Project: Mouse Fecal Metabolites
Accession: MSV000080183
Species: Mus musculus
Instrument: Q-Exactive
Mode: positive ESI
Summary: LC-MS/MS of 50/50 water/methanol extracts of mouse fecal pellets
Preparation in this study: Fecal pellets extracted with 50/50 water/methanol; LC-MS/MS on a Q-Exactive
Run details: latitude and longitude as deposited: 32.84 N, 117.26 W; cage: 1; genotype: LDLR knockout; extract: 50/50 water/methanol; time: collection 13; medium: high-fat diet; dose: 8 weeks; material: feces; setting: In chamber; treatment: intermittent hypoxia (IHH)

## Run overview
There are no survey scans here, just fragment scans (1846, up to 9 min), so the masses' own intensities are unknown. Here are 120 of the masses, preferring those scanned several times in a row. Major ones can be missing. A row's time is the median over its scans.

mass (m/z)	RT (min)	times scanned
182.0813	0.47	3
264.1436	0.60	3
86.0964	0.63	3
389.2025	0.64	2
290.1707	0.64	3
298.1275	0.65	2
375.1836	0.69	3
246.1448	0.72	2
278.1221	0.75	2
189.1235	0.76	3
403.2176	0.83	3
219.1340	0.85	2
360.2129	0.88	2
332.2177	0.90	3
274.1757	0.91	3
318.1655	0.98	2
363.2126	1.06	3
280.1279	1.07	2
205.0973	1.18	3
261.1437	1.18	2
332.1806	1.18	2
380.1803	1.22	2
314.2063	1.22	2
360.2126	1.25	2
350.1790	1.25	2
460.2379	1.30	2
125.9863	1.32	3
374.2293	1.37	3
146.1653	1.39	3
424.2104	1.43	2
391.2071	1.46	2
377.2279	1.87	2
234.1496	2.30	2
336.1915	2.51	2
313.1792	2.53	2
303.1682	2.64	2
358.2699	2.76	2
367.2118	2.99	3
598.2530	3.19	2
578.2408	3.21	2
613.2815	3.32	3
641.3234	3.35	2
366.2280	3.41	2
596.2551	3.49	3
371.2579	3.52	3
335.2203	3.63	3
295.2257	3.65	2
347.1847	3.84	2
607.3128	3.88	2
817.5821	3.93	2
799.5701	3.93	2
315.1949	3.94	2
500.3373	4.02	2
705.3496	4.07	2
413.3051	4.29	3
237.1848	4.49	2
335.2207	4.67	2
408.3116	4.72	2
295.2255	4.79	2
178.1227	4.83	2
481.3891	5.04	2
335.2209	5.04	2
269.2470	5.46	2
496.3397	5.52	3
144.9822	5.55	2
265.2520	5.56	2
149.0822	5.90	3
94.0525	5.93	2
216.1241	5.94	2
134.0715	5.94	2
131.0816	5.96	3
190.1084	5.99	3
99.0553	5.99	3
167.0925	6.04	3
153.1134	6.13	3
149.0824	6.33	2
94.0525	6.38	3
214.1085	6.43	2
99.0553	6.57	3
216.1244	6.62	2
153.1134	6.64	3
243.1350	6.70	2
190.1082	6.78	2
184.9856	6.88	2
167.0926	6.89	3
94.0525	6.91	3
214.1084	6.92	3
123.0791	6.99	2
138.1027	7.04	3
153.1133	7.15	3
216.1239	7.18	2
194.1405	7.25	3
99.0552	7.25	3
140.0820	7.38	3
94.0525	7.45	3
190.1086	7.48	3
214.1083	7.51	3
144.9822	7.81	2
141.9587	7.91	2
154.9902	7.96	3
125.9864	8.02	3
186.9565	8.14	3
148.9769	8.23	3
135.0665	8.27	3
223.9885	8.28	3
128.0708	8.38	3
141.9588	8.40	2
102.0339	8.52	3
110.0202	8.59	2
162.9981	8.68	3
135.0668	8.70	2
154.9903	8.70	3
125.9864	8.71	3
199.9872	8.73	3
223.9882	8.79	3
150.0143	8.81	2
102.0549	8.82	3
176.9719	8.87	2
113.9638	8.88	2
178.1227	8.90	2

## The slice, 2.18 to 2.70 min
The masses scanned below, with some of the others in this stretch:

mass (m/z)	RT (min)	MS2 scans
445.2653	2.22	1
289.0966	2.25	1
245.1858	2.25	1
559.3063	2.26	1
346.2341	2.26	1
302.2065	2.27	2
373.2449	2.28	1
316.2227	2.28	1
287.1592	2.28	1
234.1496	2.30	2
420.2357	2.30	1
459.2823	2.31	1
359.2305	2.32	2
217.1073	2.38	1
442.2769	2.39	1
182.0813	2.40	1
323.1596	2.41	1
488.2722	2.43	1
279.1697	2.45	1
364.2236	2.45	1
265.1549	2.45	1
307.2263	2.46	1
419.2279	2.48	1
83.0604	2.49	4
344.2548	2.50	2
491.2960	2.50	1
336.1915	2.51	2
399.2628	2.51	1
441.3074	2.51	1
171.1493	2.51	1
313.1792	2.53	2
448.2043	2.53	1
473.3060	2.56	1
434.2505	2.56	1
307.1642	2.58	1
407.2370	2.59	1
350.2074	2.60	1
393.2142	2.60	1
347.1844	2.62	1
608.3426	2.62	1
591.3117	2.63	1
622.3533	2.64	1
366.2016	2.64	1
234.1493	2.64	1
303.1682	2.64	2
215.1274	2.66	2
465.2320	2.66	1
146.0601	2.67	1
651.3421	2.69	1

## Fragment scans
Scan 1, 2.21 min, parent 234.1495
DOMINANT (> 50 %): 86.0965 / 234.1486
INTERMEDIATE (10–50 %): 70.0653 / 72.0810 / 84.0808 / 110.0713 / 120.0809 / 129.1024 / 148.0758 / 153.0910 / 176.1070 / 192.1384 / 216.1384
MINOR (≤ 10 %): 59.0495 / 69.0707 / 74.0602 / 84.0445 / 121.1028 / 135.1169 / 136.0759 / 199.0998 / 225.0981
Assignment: Ion formula C14H20NO2+; adduct and structure open. (p = 0.91).
Peak formulas, by exact mass:
234.1486 = C14H20NO2+ (precursor)
216.1384 = C14H18NO+ (H2O lost)
192.1384 = C12H18NO+ (C2H2O lost)
176.1070 = C11H14NO+ (C3H6O lost)
153.0910 = C9H13O2+ (C5H7N lost)
148.0758 = C9H10NO+ (C5H10O lost)
136.0759 = C8H10NO+ (C6H10O lost)
135.1169 = C10H15+ (C4H5NO2 lost)
120.0809 = C8H10N+ (C6H10O2 lost)
86.0965 = C5H12N+ (C9H8O2 lost)
84.0808 = C5H10N+ (C9H10O2 lost)
84.0445 = C4H6NO+ (C10H14O lost)
74.0602 = C3H8NO+ (C11H12O lost)
72.0810 = C4H10N+ (C10H10O2 lost)
70.0653 = C4H8N+ (C10H12O2 lost)
69.0707 = C5H9+ (C9H11NO2 lost)
59.0495 = C3H7O+ (C11H13NO lost)

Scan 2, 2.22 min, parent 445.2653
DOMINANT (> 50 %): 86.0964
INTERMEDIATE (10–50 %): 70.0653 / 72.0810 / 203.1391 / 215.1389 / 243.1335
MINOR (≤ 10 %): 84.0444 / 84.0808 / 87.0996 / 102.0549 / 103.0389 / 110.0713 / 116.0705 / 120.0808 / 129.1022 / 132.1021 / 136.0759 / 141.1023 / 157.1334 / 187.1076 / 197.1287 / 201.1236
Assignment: C20H37N4O7+; most likely C20H36N4O7 as [M+H]+. No structure assigned. (p = 0.93).
Peak formulas, by exact mass:
243.1335 = C11H19N2O4+
215.1389 = C10H19N2O3+
203.1391 = C9H19N2O3+
187.1076 = C8H15N2O3+
157.1334 = C8H17N2O+
136.0759 = C8H10NO+
132.1021 = C6H14NO2+
129.1022 = C6H13N2O+
120.0808 = C8H10N+
103.0389 = C4H7O3+
102.0549 = C4H8NO2+
86.0964 = C5H12N+
84.0808 = C5H10N+
84.0444 = C4H6NO+
72.0810 = C4H10N+
70.0653 = C4H8N+
Chance of each structure for C20H36N4O7 [M+H]+:
CCC(C)C(NC(=O)C(C)NC(=O)C(CCC(=O)O)NC(=O)C(N)CC(C)C)C(=O)O (in silico): 0.10
not listed: 0.90

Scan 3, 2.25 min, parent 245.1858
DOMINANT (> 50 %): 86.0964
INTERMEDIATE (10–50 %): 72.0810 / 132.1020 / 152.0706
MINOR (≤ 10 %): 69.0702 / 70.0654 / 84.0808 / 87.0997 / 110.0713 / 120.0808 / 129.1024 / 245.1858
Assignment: [M+H]+, C12H24N2O3, CCC(C)C(NC(=O)C(N)CC(C)C)C(=O)O, H-Leu-Ile-OH [level 2] Regioisomers cannot be ruled out by MS2. Belongs to Organic acids and derivatives > Carboxylic acids and derivatives.
Peak formulas, by exact mass:
245.1858 = C12H25N2O3+ (precursor)
132.1020 = C6H14NO2+ (C6H11NO lost)
129.1024 = C6H13N2O+ (C6H12O2 lost)
120.0808 = C8H10N+
86.0964 = C5H12N+ (C7H13NO3 lost)
84.0808 = C5H10N+ (C7H15NO3 lost)
72.0810 = C4H10N+ (C8H15NO3 lost)
70.0654 = C4H8N+ (C8H17NO3 lost)
69.0702 = C5H9+ (C7H16N2O3 lost)

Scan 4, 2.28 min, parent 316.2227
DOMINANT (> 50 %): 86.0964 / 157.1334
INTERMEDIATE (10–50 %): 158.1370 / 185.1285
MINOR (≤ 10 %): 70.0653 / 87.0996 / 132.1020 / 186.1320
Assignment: C15H30N3O4+; most likely C15H29N3O4 as [M+H]+. No structure assigned. (p = 1.00).
Peak formulas, by exact mass:
185.1285 = C9H17N2O2+ (C6H13NO2 lost)
157.1334 = C8H17N2O+ (C7H13NO3 lost)
132.1020 = C6H14NO2+ (C9H16N2O2 lost)
86.0964 = C5H12N+
70.0653 = C4H8N+
Chance of each structure for C15H29N3O4 [M+H]+:
Ala-Ile-Ile, CCC(C)C(NC(=O)C(NC(=O)C(C)N)C(C)CC)C(=O)O: 0.08
Ala-Ile-Leu, CCC(C)C(NC(=O)C(C)N)C(=O)NC(CC(C)C)C(=O)O: 0.06
Ala-Leu-Ile, CCC(C)C(NC(=O)C(CC(C)C)NC(=O)C(C)N)C(=O)O: 0.05
Ala-Leu-Leu, CC(C)CC(NC(=O)C(CC(C)C)NC(=O)C(C)N)C(=O)O: 0.03
not listed: 0.78

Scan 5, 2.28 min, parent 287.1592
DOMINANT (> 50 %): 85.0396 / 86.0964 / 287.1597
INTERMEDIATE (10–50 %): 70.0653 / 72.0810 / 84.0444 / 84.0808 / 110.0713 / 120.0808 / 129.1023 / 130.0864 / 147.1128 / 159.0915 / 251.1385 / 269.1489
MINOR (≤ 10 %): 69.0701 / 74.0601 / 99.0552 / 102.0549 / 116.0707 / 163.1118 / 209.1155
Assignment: Ion formula C13H23N2O5+; adduct and structure open. (p = 0.99). Class: Carboxylic acids and derivatives.
Peak formulas, by exact mass:
287.1597 = C13H23N2O5+ (precursor)
269.1489 = C13H21N2O4+ (H2O lost)
251.1385 = C13H19N2O3+ (2 H2O lost)
163.1118 = C11H15O+ (C2H8N2O4 lost)
159.0915 = C10H11N2+
147.1128 = C6H15N2O2+ (C7H8O3 lost)
130.0864 = C6H12NO2+ (C7H11NO3 lost)
129.1023 = C6H13N2O+ (C7H10O4 lost)
120.0808 = C8H10N+ (C5H13NO5 lost)
116.0707 = C5H10NO2+ (C8H13NO3 lost)
102.0549 = C4H8NO2+ (C9H15NO3 lost)
99.0552 = C4H7N2O+ (C9H16O4 lost)
86.0964 = C5H12N+
85.0396 = C3H5N2O+
84.0808 = C5H10N+
84.0444 = C4H6NO+
74.0601 = C3H8NO+
72.0810 = C4H10N+
70.0653 = C4H8N+
69.0701 = C5H9+

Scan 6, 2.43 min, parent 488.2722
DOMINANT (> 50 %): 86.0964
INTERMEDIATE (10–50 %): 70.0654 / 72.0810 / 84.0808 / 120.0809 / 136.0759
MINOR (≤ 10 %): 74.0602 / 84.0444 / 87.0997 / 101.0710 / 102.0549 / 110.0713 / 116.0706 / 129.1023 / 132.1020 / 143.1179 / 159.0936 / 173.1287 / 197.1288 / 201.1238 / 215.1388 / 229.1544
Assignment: Ion formula probably C21H38N5O8+. A better scan would help confirm this. (p = 0.85).
Peak formulas, by exact mass:
229.1544 = C11H21N2O3+
215.1388 = C10H19N2O3+
201.1238 = C9H17N2O3+
197.1288 = C10H17N2O2+
173.1287 = C8H17N2O2+
143.1179 = C7H15N2O+
136.0759 = C8H10NO+
132.1020 = C6H14NO2+
129.1023 = C6H13N2O+
120.0809 = C8H10N+
116.0706 = C5H10NO2+
110.0713 = C5H8N3+
102.0549 = C4H8NO2+
101.0710 = C4H9N2O+
86.0964 = C5H12N+
84.0808 = C5H10N+
84.0444 = C4H6NO+
74.0602 = C3H8NO+
72.0810 = C4H10N+
70.0654 = C4H8N+

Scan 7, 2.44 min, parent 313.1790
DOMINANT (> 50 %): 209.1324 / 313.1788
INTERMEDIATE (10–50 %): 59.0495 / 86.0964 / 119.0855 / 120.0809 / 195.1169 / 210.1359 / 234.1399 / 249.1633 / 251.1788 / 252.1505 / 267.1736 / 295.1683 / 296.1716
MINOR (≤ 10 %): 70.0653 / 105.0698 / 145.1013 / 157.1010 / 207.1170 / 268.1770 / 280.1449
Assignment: The ion is best explained as C20H25O3+.
Peak formulas, by exact mass:
313.1788 = C20H25O3+ (precursor)
295.1683 = C20H23O2+ (H2O lost)
280.1449 = C19H20O2+•
267.1736 = C19H23O+ (CH2O2 lost)
252.1505 = C18H20O+•
251.1788 = C19H23+ (CH2O3 lost)
249.1633 = C19H21+ (CH2O2 + H2O lost)
234.1399 = C18H18+•
209.1324 = C16H17+ (C4H8O3 lost)
207.1170 = C16H15+ (C4H10O3 lost)
195.1169 = C15H15+ (C5H10O3 lost)
157.1010 = C12H13+ (C8H12O3 lost)
145.1013 = C11H13+ (C9H12O3 lost)
119.0855 = C9H11+ (C11H14O3 lost)
105.0698 = C8H9+
59.0495 = C3H7O+

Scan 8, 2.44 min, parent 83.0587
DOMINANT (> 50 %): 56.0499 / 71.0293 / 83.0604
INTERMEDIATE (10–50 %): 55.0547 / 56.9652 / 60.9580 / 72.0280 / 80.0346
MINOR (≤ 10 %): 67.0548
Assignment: No confident formula. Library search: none.

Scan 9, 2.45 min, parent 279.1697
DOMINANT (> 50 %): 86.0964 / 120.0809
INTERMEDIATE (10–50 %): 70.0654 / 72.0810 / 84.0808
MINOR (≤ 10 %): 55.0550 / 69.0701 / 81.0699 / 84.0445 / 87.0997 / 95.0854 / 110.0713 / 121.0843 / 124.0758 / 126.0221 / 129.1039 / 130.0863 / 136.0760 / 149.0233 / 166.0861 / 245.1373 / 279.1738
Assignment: Neutral formula C15H22N2O3 ([M+H]+); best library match H-Leu-Phe-OH, SMILES CC(C)CC(N)C(=O)NC(Cc1ccccc1)C(=O)O. Stereochemistry is not determined.
Peak formulas, by exact mass:
279.1738 = C15H23N2O3+ (precursor)
166.0861 = C9H12NO2+ (C6H11NO lost)
149.0233 = C8H5O3+ (C7H18N2 lost)
136.0760 = C8H10NO+ (C7H13NO2 lost)
130.0863 = C6H12NO2+ (C9H11NO lost)
120.0809 = C8H10N+ (C7H13NO3 lost)
95.0854 = C7H11+ (C8H12N2O3 lost)
86.0964 = C5H12N+ (C10H11NO3 lost)
84.0808 = C5H10N+ (C10H13NO3 lost)
84.0445 = C4H6NO+ (C11H17NO2 lost)
81.0699 = C6H9+ (C9H14N2O3 lost)
72.0810 = C4H10N+
70.0654 = C4H8N+
69.0701 = C5H9+
55.0550 = C4H7+

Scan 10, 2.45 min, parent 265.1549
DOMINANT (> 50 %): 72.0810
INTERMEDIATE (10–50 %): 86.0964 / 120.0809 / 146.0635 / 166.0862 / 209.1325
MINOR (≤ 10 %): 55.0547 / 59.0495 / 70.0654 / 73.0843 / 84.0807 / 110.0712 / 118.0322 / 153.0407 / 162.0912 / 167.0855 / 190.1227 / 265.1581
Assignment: C14H21N2O3+; most likely C14H20N2O3 as [M+H]+. No structure assigned. (p = 0.98). Class: Carboxylic acids and derivatives.
Peak formulas, by exact mass:
190.1227 = C12H16NO+ (C2H5NO2 lost)
167.0855 = C13H11+
166.0862 = C9H12NO2+ (C5H9NO lost)
120.0809 = C8H10N+ (C6H11NO3 lost)
86.0964 = C5H12N+ (C9H9NO3 lost)
84.0807 = C5H10N+ (C9H11NO3 lost)
72.0810 = C4H10N+ (C10H11NO3 lost)
70.0654 = C4H8N+ (C10H13NO3 lost)
59.0495 = C3H7O+
55.0547 = C4H7+
Chance of each structure for C14H20N2O3 [M+H]+:
Valylphenylalanine, CC(C)C(N)C(=O)NC(Cc1ccccc1)C(=O)O: 0.21
not listed: 0.79

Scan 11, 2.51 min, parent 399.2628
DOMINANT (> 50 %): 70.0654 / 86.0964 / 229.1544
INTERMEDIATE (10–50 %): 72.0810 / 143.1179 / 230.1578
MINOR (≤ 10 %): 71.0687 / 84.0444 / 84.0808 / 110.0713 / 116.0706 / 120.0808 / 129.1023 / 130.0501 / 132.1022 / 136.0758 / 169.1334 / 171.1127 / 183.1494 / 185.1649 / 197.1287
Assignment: C19H35N4O5+; most likely C19H34N4O5 as [M+H]+. No structure assigned. (p = 0.98). Class: Polypeptides.
Peak formulas, by exact mass:
229.1544 = C11H21N2O3+ (C8H14N2O2 lost)
197.1287 = C10H17N2O2+
185.1649 = C10H21N2O+
183.1494 = C10H19N2O+
171.1127 = C8H15N2O2+
169.1334 = C9H17N2O+
143.1179 = C7H15N2O+
136.0758 = C8H10NO+
129.1023 = C6H13N2O+
120.0808 = C8H10N+
116.0706 = C5H10NO2+
110.0713 = C5H8N3+
86.0964 = C5H12N+
84.0808 = C5H10N+
84.0444 = C4H6NO+
72.0810 = C4H10N+
70.0654 = C4H8N+
Chance of each structure for C19H34N4O5 [M+H]+:
CCC(C)C(NC(=O)CN)C(=O)NC(C(=O)N1CCCC1C(=O)O)C(C)CC (in silico): 0.07
CCC(C)C(NC(=O)CN)C(=O)NC(CC(C)C)C(=O)N1CCCC1C(=O)O (in silico): 0.06
not listed: 0.87

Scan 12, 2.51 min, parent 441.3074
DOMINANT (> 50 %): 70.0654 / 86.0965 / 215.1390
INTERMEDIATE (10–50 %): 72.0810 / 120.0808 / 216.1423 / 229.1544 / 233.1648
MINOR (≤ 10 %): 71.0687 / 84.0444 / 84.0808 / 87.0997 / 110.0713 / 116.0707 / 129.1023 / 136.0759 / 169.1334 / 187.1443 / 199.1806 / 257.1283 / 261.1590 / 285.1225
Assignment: C22H41N4O5+; most likely C22H40N4O5 as [M+H]+. No structure assigned. (p = 0.99).
Peak formulas, by exact mass:
233.1648 = C14H21N2O+
229.1544 = C11H21N2O3+
215.1390 = C10H19N2O3+
199.1806 = C11H23N2O+
187.1443 = C9H19N2O2+
136.0759 = C8H10NO+
129.1023 = C6H13N2O+
120.0808 = C8H10N+
116.0707 = C5H10NO2+
110.0713 = C5H8N3+
86.0965 = C5H12N+
84.0808 = C5H10N+
84.0444 = C4H6NO+
72.0810 = C4H10N+
70.0654 = C4H8N+

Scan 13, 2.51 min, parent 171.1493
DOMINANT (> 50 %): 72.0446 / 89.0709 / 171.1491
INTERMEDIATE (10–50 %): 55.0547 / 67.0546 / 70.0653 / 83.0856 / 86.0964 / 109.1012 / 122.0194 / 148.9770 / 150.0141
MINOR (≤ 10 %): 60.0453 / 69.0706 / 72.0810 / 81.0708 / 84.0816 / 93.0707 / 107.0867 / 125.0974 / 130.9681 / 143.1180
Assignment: C9H19N2O+; most likely C9H18N2O as [M+H]+. No structure assigned. (p = 0.91).
Peak formulas, by exact mass:
171.1491 = C9H19N2O+ (precursor)
143.1180 = C7H15N2O+ (C2H4 lost)
109.1012 = C8H13+ (CH6N2O lost)
93.0707 = C7H9+
89.0709 = C3H9N2O+ (C6H10 lost)
86.0964 = C5H12N+ (C4H7NO lost)
84.0816 = C5H10N+ (C4H9NO lost)
83.0856 = C6H11+ (C3H8N2O lost)
81.0708 = C6H9+ (C3H10N2O lost)
72.0810 = C4H10N+ (C5H9NO lost)
72.0446 = C3H6NO+ (C6H13N lost)
70.0653 = C4H8N+ (C5H11NO lost)
69.0706 = C5H9+ (C4H10N2O lost)
67.0546 = C5H7+ (C4H12N2O lost)
60.0453 = C2H6NO+ (C7H13N lost)
55.0547 = C4H7+ (C5H12N2O lost)
Chance of each structure for C9H18N2O [M+H]+:
3-Cyclohexyl-1,1-dimethylurea, CN(C)C(=O)NC1CCCCC1: 0.26
not listed: 0.74

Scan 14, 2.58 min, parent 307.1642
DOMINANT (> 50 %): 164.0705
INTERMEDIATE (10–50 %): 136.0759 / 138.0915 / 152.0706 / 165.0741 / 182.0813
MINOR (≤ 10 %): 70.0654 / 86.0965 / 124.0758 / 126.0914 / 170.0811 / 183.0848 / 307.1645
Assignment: Ion formula C16H23N2O4+; adduct and structure open. (p = 0.99).
Peak formulas, by exact mass:
307.1645 = C16H23N2O4+ (precursor)
182.0813 = C9H12NO3+ (C7H11NO lost)
170.0811 = C8H12NO3+ (C8H11NO lost)
164.0705 = C9H10NO2+ (C7H13NO2 lost)
152.0706 = C8H10NO2+ (C8H13NO2 lost)
138.0915 = C8H12NO+ (C8H11NO3 lost)
136.0759 = C8H10NO+ (C8H13NO3 lost)
126.0914 = C7H12NO+ (C9H11NO3 lost)
86.0965 = C5H12N+

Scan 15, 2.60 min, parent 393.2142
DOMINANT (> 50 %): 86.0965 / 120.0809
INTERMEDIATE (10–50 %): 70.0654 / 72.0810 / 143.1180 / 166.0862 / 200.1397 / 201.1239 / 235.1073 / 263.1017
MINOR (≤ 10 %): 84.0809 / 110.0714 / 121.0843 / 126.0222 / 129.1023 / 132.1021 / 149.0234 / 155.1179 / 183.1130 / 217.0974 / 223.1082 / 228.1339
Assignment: C19H29N4O5+; most likely C19H28N4O5 as [M+H]+. No structure assigned. (p = 0.98). Class: Polypeptides.
Peak formulas, by exact mass:
263.1017 = C13H15N2O4+ (C6H14N2O lost)
235.1073 = C12H15N2O3+ (C7H14N2O2 lost)
228.1339 = C10H18N3O3+ (C9H11NO2 lost)
223.1082 = C11H15N2O3+ (C8H14N2O2 lost)
217.0974 = C12H13N2O2+ (C7H16N2O3 lost)
201.1239 = C9H17N2O3+ (C10H12N2O2 lost)
200.1397 = C9H18N3O2+ (C10H11NO3 lost)
183.1130 = C9H15N2O2+
166.0862 = C9H12NO2+
155.1179 = C8H15N2O+
149.0234 = C8H5O3+
143.1180 = C7H15N2O+
132.1021 = C6H14NO2+
129.1023 = C6H13N2O+
120.0809 = C8H10N+
110.0714 = C5H8N3+
86.0965 = C5H12N+
84.0809 = C5H10N+
72.0810 = C4H10N+
70.0654 = C4H8N+

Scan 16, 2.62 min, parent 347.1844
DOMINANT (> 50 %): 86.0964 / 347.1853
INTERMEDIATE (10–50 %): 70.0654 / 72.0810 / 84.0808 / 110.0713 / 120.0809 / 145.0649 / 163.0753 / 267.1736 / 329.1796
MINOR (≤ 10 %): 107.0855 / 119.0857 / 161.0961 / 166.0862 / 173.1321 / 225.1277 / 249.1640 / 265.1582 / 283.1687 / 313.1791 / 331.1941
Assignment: Precursor loses CH2O2 + H2O to 283.1687. By mass alone: 173.1321 C13H17+, 120.0809 C8H10N+, 119.0857 C9H11+, 107.0855 C8H11+, 86.0964 C5H12N+, 84.0808 C5H10N+, 72.0810 C4H10N+, 70.0654 C4H8N+. Often a marker: 120.0809 (phenylalanine immonium), 86.0964 (leucine or isoleucine immonium), 84.0808 (lysine or pipecolate immonium); isomers are possible. No confident formula. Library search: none.

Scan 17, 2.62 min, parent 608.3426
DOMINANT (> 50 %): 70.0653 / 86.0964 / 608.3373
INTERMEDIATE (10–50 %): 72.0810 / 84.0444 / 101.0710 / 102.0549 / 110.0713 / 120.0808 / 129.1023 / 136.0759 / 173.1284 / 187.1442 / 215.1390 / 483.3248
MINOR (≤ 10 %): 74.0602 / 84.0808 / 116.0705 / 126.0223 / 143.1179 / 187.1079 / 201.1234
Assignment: By mass alone: 120.0808 C8H10N+, 116.0705 C5H10NO2+, 102.0549 C4H8NO2+, 101.0710 C4H9N2O+, 86.0964 C5H12N+, 84.0808 C5H10N+, 84.0444 C4H6NO+, 74.0602 C3H8NO+, 72.0810 C4H10N+, 70.0653 C4H8N+. Often a marker: 120.0808 (phenylalanine immonium), 86.0964 (leucine or isoleucine immonium), 70.0653 (proline immonium); isomers are possible. No confident formula. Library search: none.

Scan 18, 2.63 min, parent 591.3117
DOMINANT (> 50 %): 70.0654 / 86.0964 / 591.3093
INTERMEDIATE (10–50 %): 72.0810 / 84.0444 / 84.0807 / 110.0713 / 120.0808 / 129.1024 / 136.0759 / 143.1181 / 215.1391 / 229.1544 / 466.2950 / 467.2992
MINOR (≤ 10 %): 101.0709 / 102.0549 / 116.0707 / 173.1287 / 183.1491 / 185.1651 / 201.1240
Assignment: By mass alone: 136.0759 C8H10NO+, 120.0808 C8H10N+, 116.0707 C5H10NO2+, 102.0549 C4H8NO2+, 101.0709 C4H9N2O+, 86.0964 C5H12N+, 84.0807 C5H10N+, 84.0444 C4H6NO+, 72.0810 C4H10N+, 70.0654 C4H8N+. Often a marker: 136.0759 (tyrosine immonium), 120.0808 (phenylalanine immonium), 86.0964 (leucine or isoleucine immonium); isomers are possible. No confident formula. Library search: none.

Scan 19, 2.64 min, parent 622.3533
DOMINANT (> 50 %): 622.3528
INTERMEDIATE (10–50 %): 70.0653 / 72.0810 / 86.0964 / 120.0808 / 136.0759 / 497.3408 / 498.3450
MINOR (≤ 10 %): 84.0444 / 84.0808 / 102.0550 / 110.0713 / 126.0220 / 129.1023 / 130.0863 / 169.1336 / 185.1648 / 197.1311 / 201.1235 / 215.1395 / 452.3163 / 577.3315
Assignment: Precursor loses CH3NO to 577.3315. By mass alone: 120.0808 C8H10N+, 102.0550 C4H8NO2+, 86.0964 C5H12N+, 84.0808 C5H10N+, 84.0444 C4H6NO+, 72.0810 C4H10N+, 70.0653 C4H8N+. Often a marker: 120.0808 (phenylalanine immonium), 86.0964 (leucine or isoleucine immonium), 84.0808 (lysine or pipecolate immonium); isomers are possible. Formula candidates: C28H52N3O12+, score 0.33. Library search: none.

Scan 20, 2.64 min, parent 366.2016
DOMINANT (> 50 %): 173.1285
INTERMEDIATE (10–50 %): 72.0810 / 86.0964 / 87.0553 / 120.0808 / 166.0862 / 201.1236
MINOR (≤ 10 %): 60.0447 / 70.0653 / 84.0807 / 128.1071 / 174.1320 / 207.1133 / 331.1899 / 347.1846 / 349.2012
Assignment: Tentatively Ser-Leu-Phe, CC(C)CC(NC(=O)C(N)CO)C(=O)NC(Cc1ccccc1)C(=O)O or a related isomer (C18H27N3O5, [M+H]+). (p = 0.53). Class: Polypeptides.
Peak formulas, by exact mass:
201.1236 = C9H17N2O3+ (C9H11NO2 lost)
173.1285 = C8H17N2O2+ (C10H11NO3 lost)
166.0862 = C9H12NO2+
128.1071 = C7H14NO+
120.0808 = C8H10N+
87.0553 = C3H7N2O+
86.0964 = C5H12N+
72.0810 = C4H10N+
70.0653 = C4H8N+
60.0447 = C2H6NO+
Chance of each structure for C18H27N3O5 [M+H]+:
Ser-Leu-Phe, CC(C)CC(NC(=O)C(N)CO)C(=O)NC(Cc1ccccc1)C(=O)O: 0.26
Ser-Ile-Phe, CCC(C)C(NC(=O)C(N)CO)C(=O)NC(Cc1ccccc1)C(=O)O: 0.07
not listed: 0.67

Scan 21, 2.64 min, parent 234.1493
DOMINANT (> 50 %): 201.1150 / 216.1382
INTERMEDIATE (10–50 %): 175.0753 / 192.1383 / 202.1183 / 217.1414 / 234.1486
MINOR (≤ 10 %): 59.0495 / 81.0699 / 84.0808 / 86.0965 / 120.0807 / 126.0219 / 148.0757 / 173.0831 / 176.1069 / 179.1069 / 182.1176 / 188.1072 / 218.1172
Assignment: Ion formula C14H20NO2+; adduct and structure open. (p = 0.92).
Peak formulas, by exact mass:
234.1486 = C14H20NO2+ (precursor)
218.1172 = C13H16NO2+ (CH4 lost)
216.1382 = C14H18NO+ (H2O lost)
201.1150 = C13H15NO+•
192.1383 = C12H18NO+ (C2H2O lost)
188.1072 = C12H14NO+ (C2H6O lost)
176.1069 = C11H14NO+ (C3H6O lost)
175.0753 = C11H11O2+ (C3H9N lost)
148.0757 = C9H10NO+ (C5H10O lost)
120.0807 = C8H10N+ (C6H10O2 lost)
86.0965 = C5H12N+ (C9H8O2 lost)
84.0808 = C5H10N+ (C9H10O2 lost)
81.0699 = C6H9+ (C8H11NO2 lost)

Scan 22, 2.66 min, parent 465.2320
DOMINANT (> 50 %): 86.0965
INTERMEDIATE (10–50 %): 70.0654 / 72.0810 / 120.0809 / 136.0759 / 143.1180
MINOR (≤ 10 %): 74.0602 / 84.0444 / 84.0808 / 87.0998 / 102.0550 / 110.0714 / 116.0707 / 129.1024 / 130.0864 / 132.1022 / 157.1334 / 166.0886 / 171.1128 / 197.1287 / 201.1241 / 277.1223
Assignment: Ion formula probably C22H33N4O7+. A better scan would help confirm this. (p = 0.59).
Peak formulas, by exact mass:
277.1223 = C19H17O2+
201.1241 = C9H17N2O3+
197.1287 = C10H17N2O2+
171.1128 = C8H15N2O2+
157.1334 = C8H17N2O+
143.1180 = C7H15N2O+
136.0759 = C8H10NO+
132.1022 = C6H14NO2+
130.0864 = C6H12NO2+
129.1024 = C6H13N2O+
120.0809 = C8H10N+
116.0707 = C5H10NO2+
110.0714 = C5H8N3+
102.0550 = C4H8NO2+
86.0965 = C5H12N+
84.0808 = C5H10N+
84.0444 = C4H6NO+
74.0602 = C3H8NO+
72.0810 = C4H10N+
70.0654 = C4H8N+

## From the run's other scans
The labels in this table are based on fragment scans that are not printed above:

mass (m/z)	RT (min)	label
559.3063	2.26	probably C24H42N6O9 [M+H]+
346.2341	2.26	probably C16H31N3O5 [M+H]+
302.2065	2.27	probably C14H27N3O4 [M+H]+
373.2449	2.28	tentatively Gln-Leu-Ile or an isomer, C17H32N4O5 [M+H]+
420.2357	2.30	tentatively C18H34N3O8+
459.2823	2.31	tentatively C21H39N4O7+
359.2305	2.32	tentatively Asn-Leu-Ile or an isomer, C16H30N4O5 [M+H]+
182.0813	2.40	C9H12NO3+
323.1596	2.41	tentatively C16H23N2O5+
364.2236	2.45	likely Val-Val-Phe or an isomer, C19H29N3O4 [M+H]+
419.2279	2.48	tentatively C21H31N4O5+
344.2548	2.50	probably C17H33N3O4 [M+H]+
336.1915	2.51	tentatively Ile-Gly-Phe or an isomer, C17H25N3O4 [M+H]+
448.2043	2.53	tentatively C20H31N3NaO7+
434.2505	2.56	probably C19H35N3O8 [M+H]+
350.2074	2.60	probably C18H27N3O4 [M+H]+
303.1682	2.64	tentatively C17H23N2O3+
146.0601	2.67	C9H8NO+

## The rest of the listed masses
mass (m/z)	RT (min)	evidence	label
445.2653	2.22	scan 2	probably C20H36N4O7 [M+H]+
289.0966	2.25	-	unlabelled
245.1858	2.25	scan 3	putatively H-Leu-Ile-OH or an isomer, C12H24N2O3 [M+H]+
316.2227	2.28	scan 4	probably C15H29N3O4 [M+H]+
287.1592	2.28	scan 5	C13H23N2O5+
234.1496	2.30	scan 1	C14H20NO2+
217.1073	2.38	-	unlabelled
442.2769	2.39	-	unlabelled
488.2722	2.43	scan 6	tentatively C21H38N5O8+
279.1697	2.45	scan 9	putatively H-Leu-Phe-OH or an isomer, C15H22N2O3 [M+H]+
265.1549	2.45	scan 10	probably C14H20N2O3 [M+H]+
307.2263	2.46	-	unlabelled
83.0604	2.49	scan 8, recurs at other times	unlabelled (perhaps background, or a peak's tail)
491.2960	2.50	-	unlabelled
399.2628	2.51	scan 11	probably C19H34N4O5 [M+H]+
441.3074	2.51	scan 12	probably C22H40N4O5 [M+H]+
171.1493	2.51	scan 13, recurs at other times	probably C9H18N2O [M+H]+ (perhaps background, or a peak's tail)
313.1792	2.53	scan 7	C20H25O3+
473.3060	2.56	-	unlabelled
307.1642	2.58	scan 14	C16H23N2O4+
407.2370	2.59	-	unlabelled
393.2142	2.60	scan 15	probably C19H28N4O5 [M+H]+
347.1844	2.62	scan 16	unlabelled
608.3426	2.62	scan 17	unlabelled
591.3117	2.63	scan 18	unlabelled
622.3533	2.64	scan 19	unlabelled
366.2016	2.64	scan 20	tentatively Ser-Leu-Phe or an isomer, C18H27N3O5 [M+H]+
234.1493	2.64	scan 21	C14H20NO2+
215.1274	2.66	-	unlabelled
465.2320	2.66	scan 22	tentatively C22H33N4O7+
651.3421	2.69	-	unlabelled